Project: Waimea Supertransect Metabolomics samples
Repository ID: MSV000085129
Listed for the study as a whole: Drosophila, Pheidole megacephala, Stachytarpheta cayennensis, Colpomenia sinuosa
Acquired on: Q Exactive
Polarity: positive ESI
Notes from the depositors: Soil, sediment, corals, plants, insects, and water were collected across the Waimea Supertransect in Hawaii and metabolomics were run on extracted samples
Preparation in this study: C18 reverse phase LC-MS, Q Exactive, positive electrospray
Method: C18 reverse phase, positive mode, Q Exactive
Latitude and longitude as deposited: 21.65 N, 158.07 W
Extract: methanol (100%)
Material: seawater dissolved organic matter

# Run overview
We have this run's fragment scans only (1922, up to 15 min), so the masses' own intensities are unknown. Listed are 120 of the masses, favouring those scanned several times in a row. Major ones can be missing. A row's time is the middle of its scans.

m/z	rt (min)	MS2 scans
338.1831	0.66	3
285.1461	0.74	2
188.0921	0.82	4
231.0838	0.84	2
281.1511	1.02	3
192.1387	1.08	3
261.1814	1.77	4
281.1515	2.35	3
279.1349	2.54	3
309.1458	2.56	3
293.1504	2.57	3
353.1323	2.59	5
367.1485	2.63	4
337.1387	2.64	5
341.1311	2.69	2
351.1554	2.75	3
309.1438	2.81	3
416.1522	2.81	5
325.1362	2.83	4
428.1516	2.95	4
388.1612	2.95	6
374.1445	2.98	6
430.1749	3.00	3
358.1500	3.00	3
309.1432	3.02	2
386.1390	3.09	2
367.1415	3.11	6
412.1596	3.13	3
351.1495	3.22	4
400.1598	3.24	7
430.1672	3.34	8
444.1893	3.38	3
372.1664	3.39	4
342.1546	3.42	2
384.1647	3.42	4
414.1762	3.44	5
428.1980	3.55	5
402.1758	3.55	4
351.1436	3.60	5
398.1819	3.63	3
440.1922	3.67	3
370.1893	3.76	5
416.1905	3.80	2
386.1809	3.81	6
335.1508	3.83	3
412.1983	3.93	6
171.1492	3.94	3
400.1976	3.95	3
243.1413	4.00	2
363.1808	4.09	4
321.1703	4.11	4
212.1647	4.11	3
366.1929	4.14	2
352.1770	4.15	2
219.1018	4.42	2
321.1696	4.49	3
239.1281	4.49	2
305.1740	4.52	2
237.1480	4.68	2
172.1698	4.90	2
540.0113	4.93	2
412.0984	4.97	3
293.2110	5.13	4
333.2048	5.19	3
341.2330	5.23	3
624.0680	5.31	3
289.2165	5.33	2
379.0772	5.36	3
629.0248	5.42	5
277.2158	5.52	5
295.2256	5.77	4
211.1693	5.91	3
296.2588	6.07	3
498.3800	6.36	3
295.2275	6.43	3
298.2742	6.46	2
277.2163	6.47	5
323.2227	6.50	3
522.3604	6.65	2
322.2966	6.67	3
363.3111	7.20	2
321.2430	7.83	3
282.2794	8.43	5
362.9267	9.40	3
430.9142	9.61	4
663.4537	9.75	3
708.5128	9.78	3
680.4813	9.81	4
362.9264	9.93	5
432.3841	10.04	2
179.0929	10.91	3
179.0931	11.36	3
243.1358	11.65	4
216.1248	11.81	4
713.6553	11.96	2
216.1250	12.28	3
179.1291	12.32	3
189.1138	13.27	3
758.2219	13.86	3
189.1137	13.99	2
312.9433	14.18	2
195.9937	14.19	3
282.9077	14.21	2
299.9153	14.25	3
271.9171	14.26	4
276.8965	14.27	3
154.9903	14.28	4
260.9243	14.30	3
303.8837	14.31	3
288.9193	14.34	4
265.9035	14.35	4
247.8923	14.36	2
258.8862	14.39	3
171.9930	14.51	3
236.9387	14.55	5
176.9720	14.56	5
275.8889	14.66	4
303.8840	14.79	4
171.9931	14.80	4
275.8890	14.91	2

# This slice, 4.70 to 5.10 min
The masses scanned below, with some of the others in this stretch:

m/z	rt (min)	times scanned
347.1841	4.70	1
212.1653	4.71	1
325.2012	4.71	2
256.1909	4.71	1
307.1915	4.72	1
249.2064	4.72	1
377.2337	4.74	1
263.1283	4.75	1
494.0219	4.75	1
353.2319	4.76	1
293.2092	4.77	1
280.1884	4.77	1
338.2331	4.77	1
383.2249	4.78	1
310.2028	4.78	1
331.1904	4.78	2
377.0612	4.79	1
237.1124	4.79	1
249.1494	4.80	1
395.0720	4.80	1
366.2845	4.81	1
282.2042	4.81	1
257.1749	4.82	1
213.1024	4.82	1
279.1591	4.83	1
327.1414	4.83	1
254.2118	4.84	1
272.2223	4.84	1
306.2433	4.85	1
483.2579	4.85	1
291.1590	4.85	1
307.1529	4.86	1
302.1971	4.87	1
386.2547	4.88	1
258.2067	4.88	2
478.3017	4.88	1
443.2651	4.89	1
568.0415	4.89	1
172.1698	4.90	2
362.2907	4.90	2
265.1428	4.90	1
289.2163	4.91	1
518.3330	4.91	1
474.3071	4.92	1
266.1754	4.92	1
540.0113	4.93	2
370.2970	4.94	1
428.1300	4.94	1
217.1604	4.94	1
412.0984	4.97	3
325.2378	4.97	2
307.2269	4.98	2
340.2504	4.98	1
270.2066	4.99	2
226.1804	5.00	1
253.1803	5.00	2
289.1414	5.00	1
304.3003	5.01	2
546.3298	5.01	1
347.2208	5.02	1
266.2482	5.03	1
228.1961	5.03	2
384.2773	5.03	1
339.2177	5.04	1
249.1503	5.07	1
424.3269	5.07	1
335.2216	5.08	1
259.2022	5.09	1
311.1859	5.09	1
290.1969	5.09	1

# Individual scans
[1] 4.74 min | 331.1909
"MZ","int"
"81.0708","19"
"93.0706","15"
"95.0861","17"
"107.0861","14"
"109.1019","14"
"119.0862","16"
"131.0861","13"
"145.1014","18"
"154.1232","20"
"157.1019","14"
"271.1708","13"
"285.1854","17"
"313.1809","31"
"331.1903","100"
The ion is C20H27O4+.
Peak assignments: 81.0708 = C6H9+ | 93.0706 = C7H9+ | 95.0861 = C7H11+ | 107.0861 = C8H11+ | 109.1019 = C8H13+ | 119.0862 = C9H11+ | 131.0861 = C10H11+ | 145.1014 = C11H13+ | 157.1019 = C12H13+ | 271.1708 = C18H23O2+ (loss of C2H4O2) | 285.1854 = C19H25O2+ (loss of CH2O2) | 313.1809 = C20H25O3+ (loss of H2O) | 331.1903 = precursor

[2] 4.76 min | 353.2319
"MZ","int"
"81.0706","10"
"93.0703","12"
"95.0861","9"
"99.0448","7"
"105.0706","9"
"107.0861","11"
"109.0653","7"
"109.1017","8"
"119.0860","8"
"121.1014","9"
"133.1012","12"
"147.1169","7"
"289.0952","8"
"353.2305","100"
Tentative composition C18H34NaO5+. This ion alone may not settle the call.
Peak assignments: 81.0706 = C6H9+ | 93.0703 = C7H9+ | 95.0861 = C7H11+ | 99.0448 = C5H7O2+ | 105.0706 = C8H9+ | 107.0861 = C8H11+ | 109.0653 = C7H9O+ | 109.1017 = C8H13+ | 119.0860 = C9H11+ | 121.1014 = C9H13+ | 133.1012 = C10H13+ | 147.1169 = C11H15+ | 353.2305 = precursor

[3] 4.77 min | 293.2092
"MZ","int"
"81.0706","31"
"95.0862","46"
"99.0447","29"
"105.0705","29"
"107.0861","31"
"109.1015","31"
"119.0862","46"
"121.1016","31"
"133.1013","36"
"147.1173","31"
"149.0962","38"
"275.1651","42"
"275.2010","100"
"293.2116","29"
Low-mass fragments fit 109.1015 C8H13+, 99.0447 C5H7O2+, 95.0862 C7H11+, 81.0706 C6H9+.

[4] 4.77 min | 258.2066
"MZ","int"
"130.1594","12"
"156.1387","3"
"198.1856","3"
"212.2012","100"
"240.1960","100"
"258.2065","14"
C14H28NO3+; most likely C14H27NO3 as [M+H]+. No structure assigned. Likely class: Fatty Acyls.
Peak assignments: 130.1594 = C8H20N+ | 212.2012 = C13H26NO+ (loss of CH2O2) | 240.1960 = C14H26NO2+ (loss of H2O) | 258.2065 = precursor

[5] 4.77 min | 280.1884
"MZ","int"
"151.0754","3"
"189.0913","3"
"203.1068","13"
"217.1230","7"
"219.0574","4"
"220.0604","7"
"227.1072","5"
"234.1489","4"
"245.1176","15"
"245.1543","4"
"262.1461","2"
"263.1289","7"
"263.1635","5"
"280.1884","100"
The ion is C14H27NNaO3+. This ion alone may not settle the call.

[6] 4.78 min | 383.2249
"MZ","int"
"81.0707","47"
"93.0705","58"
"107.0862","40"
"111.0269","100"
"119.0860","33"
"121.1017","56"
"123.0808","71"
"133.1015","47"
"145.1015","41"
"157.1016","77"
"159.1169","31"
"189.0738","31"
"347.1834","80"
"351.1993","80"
Neutral losses: CH4O to 351.1993. Low-mass fragments fit 159.1169 C12H15+, 157.1016 C12H13+, 145.1015 C11H13+, 133.1015 C10H13+, 123.0808 C8H11O+, 121.1017 C9H13+, 119.0860 C9H11+, 107.0862 C8H11+, 93.0705 C7H9+, 81.0707 C6H9+.

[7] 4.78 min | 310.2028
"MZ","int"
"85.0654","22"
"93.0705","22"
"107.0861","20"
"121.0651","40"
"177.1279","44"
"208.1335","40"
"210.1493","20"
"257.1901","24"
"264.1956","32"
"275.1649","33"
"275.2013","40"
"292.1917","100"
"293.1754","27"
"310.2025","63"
Tentative composition C17H28NO4+.
Peak assignments: 85.0654 = C5H9O+ | 93.0705 = C7H9+ | 107.0861 = C8H11+ | 121.0651 = C8H9O+ | 177.1279 = C12H17O+ | 208.1335 = C12H18NO2+ | 210.1493 = C12H20NO2+ | 275.1649 = C17H23O3+ (loss of H2O + NH3) | 292.1917 = C17H26NO3+ (loss of H2O) | 293.1754 = C17H25O4+ (loss of NH3) | 310.2025 = precursor

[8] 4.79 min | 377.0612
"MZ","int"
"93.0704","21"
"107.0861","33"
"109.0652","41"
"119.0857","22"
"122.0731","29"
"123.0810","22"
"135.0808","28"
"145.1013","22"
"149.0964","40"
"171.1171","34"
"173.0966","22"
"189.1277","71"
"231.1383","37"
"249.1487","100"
Low-mass fragments fit 171.1171 C13H15+, 145.1013 C11H13+, 123.0810 C8H11O+, 119.0857 C9H11+, 109.0652 C7H9O+, 107.0861 C8H11+, 93.0704 C7H9+.

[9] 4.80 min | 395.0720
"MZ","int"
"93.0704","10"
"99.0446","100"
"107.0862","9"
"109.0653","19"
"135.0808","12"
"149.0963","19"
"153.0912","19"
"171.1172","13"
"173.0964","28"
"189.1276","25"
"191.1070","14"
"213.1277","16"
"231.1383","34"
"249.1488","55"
Ranked ion formulas (unconfirmed): C16H20BrN4O3+ 0.17. Low-mass fragments fit 171.1172 C13H15+, 109.0653 C7H9O+, 107.0862 C8H11+, 99.0446 C5H7O2+, 93.0704 C7H9+.

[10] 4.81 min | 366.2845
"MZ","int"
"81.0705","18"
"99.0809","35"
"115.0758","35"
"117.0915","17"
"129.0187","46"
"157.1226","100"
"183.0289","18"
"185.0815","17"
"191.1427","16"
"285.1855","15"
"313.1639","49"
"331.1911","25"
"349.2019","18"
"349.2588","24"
C18H40NO6+; most likely C18H36O6 as [M+NH4]+. No structure assigned.
Peak assignments: 81.0705 = C6H9+ | 99.0809 = C6H11O+ | 115.0758 = C6H11O2+ | 117.0915 = C6H13O2+ | 129.0187 = C5H5O4+ | 157.1226 = C9H17O2+ | 185.0815 = C9H13O4+ | 349.2588 = C18H37O6+ (loss of NH3)

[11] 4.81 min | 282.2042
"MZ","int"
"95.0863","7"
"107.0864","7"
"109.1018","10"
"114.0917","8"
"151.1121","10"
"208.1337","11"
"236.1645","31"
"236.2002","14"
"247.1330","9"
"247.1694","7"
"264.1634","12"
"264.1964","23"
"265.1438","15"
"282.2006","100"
Neutral losses: CH2O2 to 236.2002. Low-mass fragments fit 114.0917 C6H12NO+.

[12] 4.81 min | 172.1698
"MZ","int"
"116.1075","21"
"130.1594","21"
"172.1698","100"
C10H22NO+; most likely C10H21NO as [M+H]+. No structure assigned. Likely class: Carboxylic acids and derivatives.
Possible structures for C10H21NO [M+H]+ (probability): N,N-Dibutylacetamide, CCCCN(CCCC)C(C)=O: 0.39 | other: 0.61
Peak assignments: 116.1075 = C6H14NO+ (loss of C4H8) | 130.1594 = C8H20N+ (loss of C2H2O) | 172.1698 = precursor

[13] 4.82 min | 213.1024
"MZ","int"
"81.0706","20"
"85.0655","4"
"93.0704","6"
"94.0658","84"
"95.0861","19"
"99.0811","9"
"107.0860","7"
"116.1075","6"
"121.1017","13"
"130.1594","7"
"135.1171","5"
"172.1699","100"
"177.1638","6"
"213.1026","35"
C13H12N2O, seen as [M+H]+; assigned to 1,3-Diphenylurea, O=C(Nc1ccccc1)Nc1ccccc1.

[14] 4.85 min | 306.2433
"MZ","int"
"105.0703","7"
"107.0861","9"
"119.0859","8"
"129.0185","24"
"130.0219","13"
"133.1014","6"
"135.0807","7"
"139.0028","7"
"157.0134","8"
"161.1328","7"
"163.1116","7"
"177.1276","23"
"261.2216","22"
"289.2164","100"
The ion is C19H32NO2+.
Peak assignments: 105.0703 = C8H9+ | 107.0861 = C8H11+ | 119.0859 = C9H11+ | 133.1014 = C10H13+ | 135.0807 = C9H11O+ | 161.1328 = C12H17+ | 163.1116 = C11H15O+ | 177.1276 = C12H17O+ | 261.2216 = C18H29O+ (loss of CH3NO) | 289.2164 = C19H29O2+ (loss of NH3)

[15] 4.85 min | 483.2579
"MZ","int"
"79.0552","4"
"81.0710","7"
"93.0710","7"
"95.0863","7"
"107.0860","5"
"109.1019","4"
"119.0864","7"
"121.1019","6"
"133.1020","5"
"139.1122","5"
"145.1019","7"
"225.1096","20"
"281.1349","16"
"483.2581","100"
The ion is C23H40NaO9+. This ion alone may not settle the call.
Peak assignments: 79.0552 = C6H7+ | 81.0710 = C6H9+ | 93.0710 = C7H9+ | 95.0863 = C7H11+ | 107.0860 = C8H11+ | 109.1019 = C8H13+ | 119.0864 = C9H11+ | 121.1019 = C9H13+ | 133.1020 = C10H13+ | 139.1122 = C9H15O+ | 145.1019 = C11H13+ | 483.2581 = precursor

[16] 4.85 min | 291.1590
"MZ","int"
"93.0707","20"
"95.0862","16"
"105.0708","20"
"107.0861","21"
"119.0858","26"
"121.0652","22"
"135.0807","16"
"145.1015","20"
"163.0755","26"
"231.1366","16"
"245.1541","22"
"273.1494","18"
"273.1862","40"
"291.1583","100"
Neutral losses: H2O to 273.1494, CH2O2 to 245.1541, C6H10O4 to 145.1015. Low-mass fragments fit 145.1015 C11H13+, 121.0652 C8H9O+, 119.0858 C9H11+, 107.0861 C8H11+, 105.0708 C8H9+, 95.0862 C7H11+, 93.0707 C7H9+.

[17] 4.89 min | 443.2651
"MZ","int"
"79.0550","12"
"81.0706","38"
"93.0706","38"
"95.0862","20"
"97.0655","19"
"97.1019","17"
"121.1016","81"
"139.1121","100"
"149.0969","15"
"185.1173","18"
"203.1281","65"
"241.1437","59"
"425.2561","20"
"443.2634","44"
Tentative composition C23H39O8+.
Peak assignments: 79.0550 = C6H7+ | 81.0706 = C6H9+ | 93.0706 = C7H9+ | 95.0862 = C7H11+ | 97.0655 = C6H9O+ | 97.1019 = C7H13+ | 121.1016 = C9H13+ | 139.1121 = C9H15O+ | 149.0969 = C10H13O+ | 185.1173 = C10H17O3+ | 203.1281 = C10H19O4+ | 241.1437 = C13H21O4+ | 425.2561 = C23H37O7+ (loss of H2O) | 443.2634 = precursor

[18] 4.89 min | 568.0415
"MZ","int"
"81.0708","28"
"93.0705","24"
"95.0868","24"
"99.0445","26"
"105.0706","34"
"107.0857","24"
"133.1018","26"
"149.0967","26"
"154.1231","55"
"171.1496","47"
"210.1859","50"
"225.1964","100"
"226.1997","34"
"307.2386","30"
Low-mass fragments fit 149.0967 C10H13O+, 133.1018 C10H13+, 107.0857 C8H11+, 105.0706 C8H9+, 99.0445 C5H7O2+, 93.0705 C7H9+, 81.0708 C6H9+.

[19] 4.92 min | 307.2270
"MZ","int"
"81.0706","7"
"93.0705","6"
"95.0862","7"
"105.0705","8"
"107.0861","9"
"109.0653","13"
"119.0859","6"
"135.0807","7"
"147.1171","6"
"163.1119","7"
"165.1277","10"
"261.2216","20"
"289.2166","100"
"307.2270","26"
The ion is C19H31O3+.
Peak assignments: 81.0706 = C6H9+ | 93.0705 = C7H9+ | 95.0862 = C7H11+ | 105.0705 = C8H9+ | 107.0861 = C8H11+ | 109.0653 = C7H9O+ | 119.0859 = C9H11+ | 135.0807 = C9H11O+ | 147.1171 = C11H15+ | 163.1119 = C11H15O+ | 165.1277 = C11H17O+ | 261.2216 = C18H29O+ (loss of CH2O2) | 289.2166 = C19H29O2+ (loss of H2O) | 307.2270 = precursor

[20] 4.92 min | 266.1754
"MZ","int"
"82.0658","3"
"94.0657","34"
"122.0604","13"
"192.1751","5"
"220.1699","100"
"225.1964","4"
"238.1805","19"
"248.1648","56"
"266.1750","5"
C15H24NO3+; most likely C15H23NO3 as [M+H]+. No structure assigned.
Peak assignments: 94.0657 = C6H8N+ | 122.0604 = C7H8NO+ | 192.1751 = C13H22N+ (loss of C2H2O3) | 220.1699 = C14H22NO+ (loss of CH2O2) | 238.1805 = C14H24NO2+ (loss of CO) | 248.1648 = C15H22NO2+ (loss of H2O) | 266.1750 = precursor

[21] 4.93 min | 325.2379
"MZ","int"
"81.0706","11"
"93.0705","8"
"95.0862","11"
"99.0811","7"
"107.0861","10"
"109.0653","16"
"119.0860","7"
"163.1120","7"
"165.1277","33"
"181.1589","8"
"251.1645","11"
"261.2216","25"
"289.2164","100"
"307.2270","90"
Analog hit: FA 18:2;O | [M+H]+ | delta +27.9949 | +CO. Formula C19H32O4, [M+H]+. The link is tentative.
Peak assignments: 81.0706 = C6H9+ | 93.0705 = C7H9+ | 95.0862 = C7H11+ | 99.0811 = C6H11O+ | 107.0861 = C8H11+ | 109.0653 = C7H9O+ | 119.0860 = C9H11+ | 163.1120 = C11H15O+ | 165.1277 = C11H17O+ | 181.1589 = C12H21O+ | 251.1645 = C15H23O3+ (loss of C4H10O) | 261.2216 = C18H29O+ (loss of CH2O2 + H2O) | 289.2164 = C19H29O2+ (loss of 2 H2O) | 307.2270 = C19H31O3+ (loss of H2O)

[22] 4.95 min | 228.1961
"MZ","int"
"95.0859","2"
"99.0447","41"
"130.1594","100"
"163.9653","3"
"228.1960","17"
C13H26NO2+; most likely C13H25NO2 as [M+H]+. No structure assigned.
Possible structures for C13H25NO2 [M+H]+ (probability): N-octyl-4-oxopentanamide, CCCCCCCCNC(=O)CCC(C)=O: 0.35 | other: 0.65
Peak assignments: 99.0447 = C5H7O2+ | 130.1594 = C8H20N+ (loss of C5H6O2) | 228.1960 = precursor

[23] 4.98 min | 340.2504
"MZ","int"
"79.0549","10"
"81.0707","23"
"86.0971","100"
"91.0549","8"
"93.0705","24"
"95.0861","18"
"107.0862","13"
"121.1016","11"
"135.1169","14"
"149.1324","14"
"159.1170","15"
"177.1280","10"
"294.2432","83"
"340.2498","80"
Low-mass fragments fit 135.1169 C10H15+, 121.1016 C9H13+, 107.0862 C8H11+, 95.0861 C7H11+, 93.0705 C7H9+, 91.0549 C7H7+, 86.0971 C5H12N+, 81.0707 C6H9+, 79.0549 C6H7+. Possible markers: 86.0971 (leucine or isoleucine immonium).

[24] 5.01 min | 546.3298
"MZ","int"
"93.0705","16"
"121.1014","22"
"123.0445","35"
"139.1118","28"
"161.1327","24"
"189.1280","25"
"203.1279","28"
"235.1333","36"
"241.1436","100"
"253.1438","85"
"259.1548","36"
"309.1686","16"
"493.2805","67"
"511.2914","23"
Ranked ion formulas (unconfirmed): C27H48NO10+ 0.18. Low-mass fragments fit 161.1327 C12H17+, 123.0445 C7H7O2+, 121.1014 C9H13+, 93.0705 C7H9+.

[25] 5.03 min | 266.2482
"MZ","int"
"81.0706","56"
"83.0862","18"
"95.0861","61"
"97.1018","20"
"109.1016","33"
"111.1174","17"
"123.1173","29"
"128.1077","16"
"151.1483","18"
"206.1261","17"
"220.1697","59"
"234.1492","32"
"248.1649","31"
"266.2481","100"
The ion is C17H32NO+.
Peak assignments: 81.0706 = C6H9+ | 83.0862 = C6H11+ | 95.0861 = C7H11+ | 97.1018 = C7H13+ | 109.1016 = C8H13+ | 111.1174 = C8H15+ | 123.1173 = C9H15+ | 128.1077 = C7H14NO+ | 151.1483 = C11H19+ | 266.2481 = precursor

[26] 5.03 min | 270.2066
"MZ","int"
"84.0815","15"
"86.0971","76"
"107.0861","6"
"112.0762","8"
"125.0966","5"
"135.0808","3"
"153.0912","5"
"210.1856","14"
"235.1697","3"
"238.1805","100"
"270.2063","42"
C15H28NO3+; most likely C15H27NO3 as [M+H]+. No structure assigned. Likely class: Fatty Acyls.
Possible structures for C15H27NO3 [M+H]+ (probability): 10-oxo-10-piperidin-1-yldecanoic acid, O=C(O)CCCCCCCCC(=O)N1CCCCC1 (in silico): 0.10 | other: 0.90
Peak assignments: 84.0815 = C5H10N+ | 86.0971 = C5H12N+ | 107.0861 = C8H11+ | 112.0762 = C6H10NO+ | 125.0966 = C8H13O+ | 153.0912 = C9H13O2+ | 210.1856 = C13H24NO+ (loss of C2H4O2) | 238.1805 = C14H24NO2+ (loss of CH4O) | 270.2063 = precursor

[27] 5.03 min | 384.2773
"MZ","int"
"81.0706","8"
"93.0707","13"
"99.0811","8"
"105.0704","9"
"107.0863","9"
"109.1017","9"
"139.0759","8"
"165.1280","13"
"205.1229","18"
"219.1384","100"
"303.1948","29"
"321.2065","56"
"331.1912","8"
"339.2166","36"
Low-mass fragments fit 165.1280 C11H17O+, 109.1017 C8H13+, 107.0863 C8H11+, 105.0704 C8H9+, 99.0811 C6H11O+, 93.0707 C7H9+, 81.0706 C6H9+.

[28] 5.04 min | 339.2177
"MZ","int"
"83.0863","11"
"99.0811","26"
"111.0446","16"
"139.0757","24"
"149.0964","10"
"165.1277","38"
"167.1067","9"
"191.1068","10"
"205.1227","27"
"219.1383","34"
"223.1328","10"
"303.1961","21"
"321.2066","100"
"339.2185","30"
The ion is C19H31O5+.
Peak assignments: 83.0863 = C6H11+ | 99.0811 = C6H11O+ | 111.0446 = C6H7O2+ | 139.0757 = C8H11O2+ | 149.0964 = C10H13O+ | 165.1277 = C11H17O+ | 167.1067 = C10H15O2+ | 191.1068 = C12H15O2+ | 205.1227 = C13H17O2+ | 219.1383 = C14H19O2+ | 303.1961 = C19H27O3+ (loss of 2 H2O) | 321.2066 = C19H29O4+ (loss of H2O) | 339.2185 = precursor

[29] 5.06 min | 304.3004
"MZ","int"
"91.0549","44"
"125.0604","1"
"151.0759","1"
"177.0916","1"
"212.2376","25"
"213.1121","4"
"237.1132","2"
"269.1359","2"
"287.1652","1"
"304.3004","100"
[M]+ of C21H38N: Benzododecinium, CCCCCCCCCCCC[N+](C)(C)Cc1ccccc1, or an isomer much like it. Likely class: Benzene and substituted derivatives.
Peak assignments: 91.0549 = C7H7+ | 212.2376 = C14H30N+ (loss of C7H8) | 304.3004 = precursor

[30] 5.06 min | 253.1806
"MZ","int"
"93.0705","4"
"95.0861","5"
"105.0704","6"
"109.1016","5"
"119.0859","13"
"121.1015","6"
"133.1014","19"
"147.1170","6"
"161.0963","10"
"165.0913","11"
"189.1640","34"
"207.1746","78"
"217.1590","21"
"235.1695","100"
Appears at about the same time as scan 26, and together they fit one molecule, C15H27NO3, as [M+H]+ there and [M+H-NH3]+ here. That would make the ion C15H25O3+.
Peak assignments: 93.0705 = C7H9+ | 95.0861 = C7H11+ | 105.0704 = C8H9+ | 109.1016 = C8H13+ | 119.0859 = C9H11+ | 121.1015 = C9H13+ | 133.1014 = C10H13+ | 147.1170 = C11H15+ | 165.0913 = C10H13O2+ (loss of C5H12O) | 189.1640 = C14H21+ (loss of CH2O2 + H2O) | 207.1746 = C14H23O+ (loss of CH2O2) | 217.1590 = C15H21O+ (loss of 2 H2O) | 235.1695 = C15H23O2+ (loss of H2O)

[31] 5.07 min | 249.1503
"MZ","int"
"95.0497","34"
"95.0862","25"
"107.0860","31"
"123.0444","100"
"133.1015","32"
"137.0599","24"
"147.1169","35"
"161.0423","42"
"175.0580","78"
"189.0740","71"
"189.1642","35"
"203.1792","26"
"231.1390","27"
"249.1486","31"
The ion is C15H21O3+.
Peak assignments: 95.0497 = C6H7O+ | 95.0862 = C7H11+ | 107.0860 = C8H11+ | 123.0444 = C7H7O2+ | 133.1015 = C10H13+ | 137.0599 = C8H9O2+ | 147.1169 = C11H15+ | 231.1390 = C15H19O2+ (loss of H2O) | 249.1486 = precursor

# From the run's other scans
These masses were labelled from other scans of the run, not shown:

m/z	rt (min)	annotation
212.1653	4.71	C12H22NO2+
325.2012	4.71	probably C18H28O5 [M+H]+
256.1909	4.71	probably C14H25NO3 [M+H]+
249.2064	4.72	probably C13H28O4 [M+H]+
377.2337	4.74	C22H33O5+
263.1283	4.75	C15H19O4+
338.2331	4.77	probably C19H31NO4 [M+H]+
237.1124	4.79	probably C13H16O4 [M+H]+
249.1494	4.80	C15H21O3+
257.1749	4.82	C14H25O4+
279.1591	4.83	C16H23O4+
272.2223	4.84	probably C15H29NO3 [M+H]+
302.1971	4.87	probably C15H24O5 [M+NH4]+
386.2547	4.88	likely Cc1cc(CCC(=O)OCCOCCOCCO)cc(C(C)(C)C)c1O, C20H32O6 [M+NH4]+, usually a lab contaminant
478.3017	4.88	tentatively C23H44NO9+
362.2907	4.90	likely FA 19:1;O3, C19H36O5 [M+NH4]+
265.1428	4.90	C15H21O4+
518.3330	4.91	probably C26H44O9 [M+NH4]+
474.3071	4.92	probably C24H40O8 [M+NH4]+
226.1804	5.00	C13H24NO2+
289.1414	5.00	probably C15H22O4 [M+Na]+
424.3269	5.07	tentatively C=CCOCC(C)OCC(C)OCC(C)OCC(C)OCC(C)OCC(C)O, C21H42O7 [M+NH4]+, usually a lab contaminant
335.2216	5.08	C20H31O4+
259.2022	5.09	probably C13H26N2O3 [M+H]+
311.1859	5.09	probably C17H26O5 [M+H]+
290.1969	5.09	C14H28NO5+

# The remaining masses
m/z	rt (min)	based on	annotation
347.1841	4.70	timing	probably [M+Na]+ of the molecule that gives 325.2012 (C18H28O5)
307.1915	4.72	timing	probably [M+H-H2O]+ of the molecule that gives 325.2012 (C18H28O5)
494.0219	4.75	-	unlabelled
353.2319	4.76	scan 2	tentatively C18H34NaO5+
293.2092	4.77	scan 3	unlabelled
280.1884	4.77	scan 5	probably C14H27NNaO3+
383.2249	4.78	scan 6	unlabelled
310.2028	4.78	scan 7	tentatively C17H28NO4+
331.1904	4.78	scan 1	C20H27O4+
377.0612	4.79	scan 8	unlabelled
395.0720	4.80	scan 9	unlabelled
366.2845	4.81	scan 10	probably C18H36O6 [M+NH4]+
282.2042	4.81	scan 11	unlabelled
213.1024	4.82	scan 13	likely 1,3-Diphenylurea, C13H12N2O [M+H]+, usually a lab contaminant
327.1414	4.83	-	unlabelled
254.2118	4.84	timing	probably [M+H-H2O]+ of the molecule that gives 272.2223 (C15H29NO3)
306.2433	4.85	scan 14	C19H32NO2+
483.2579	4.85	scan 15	probably C23H40NaO9+
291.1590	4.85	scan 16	unlabelled
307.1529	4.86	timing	probably [M+Na]+ of the molecule that gives 302.1971 (C15H24O5)
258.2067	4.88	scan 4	probably C14H27NO3 [M+H]+
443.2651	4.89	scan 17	tentatively C23H39O8+
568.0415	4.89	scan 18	unlabelled
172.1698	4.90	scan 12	probably C10H21NO [M+H]+
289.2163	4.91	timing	probably [M+H-2H2O]+ of the molecule that gives 325.2378 (C19H32O4)
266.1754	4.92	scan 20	probably C15H23NO3 [M+H]+
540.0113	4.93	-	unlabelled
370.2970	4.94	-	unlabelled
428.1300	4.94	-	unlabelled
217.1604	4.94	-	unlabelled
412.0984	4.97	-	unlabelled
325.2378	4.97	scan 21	probably C19H32O4 [M+H]+
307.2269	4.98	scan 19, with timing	probably [M+H-H2O]+ of the molecule that gives 325.2378 (C19H32O4)
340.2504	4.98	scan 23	unlabelled
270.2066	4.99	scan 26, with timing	probably [M+NH4]+ of the molecule that gives 253.1803 (C15H24O3)
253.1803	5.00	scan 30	probably C15H24O3 [M+H]+
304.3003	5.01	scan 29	Benzododecinium or an isomer, C21H38N [M]+, usually a lab contaminant
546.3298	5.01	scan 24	unlabelled
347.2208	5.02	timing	probably [M+Na]+ of the molecule that gives 325.2378 (C19H32O4)
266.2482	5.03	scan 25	C17H32NO+
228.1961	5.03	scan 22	probably C13H25NO2 [M+H]+
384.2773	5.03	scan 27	unlabelled
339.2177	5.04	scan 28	C19H31O5+
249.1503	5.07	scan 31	C15H21O3+

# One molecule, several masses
- At 4.71 min, 3 masses probably come from one molecule, C18H28O5: 325.2012 [M+H]+, 347.1841 [M+Na]+ and 307.1915 [M+H-H2O]+.
- At 4.84 min, 2 masses probably come from one molecule, C15H29NO3: 272.2223 [M+H]+ and 254.2118 [M+H-H2O]+.
- At 4.87 min, 2 masses probably come from one molecule, C15H24O5: 302.1971 [M+NH4]+ and 307.1529 [M+Na]+.
- At 4.97 min, 4 masses probably come from one molecule, C19H32O4: 325.2378 [M+H]+, 347.2208 [M+Na]+, 307.2269 [M+H-H2O]+ and 289.2163 [M+H-2H2O]+.
- At 5.00 min, 2 masses probably come from one molecule, C15H24O3: 253.1803 [M+H]+ and 270.2066 [M+NH4]+.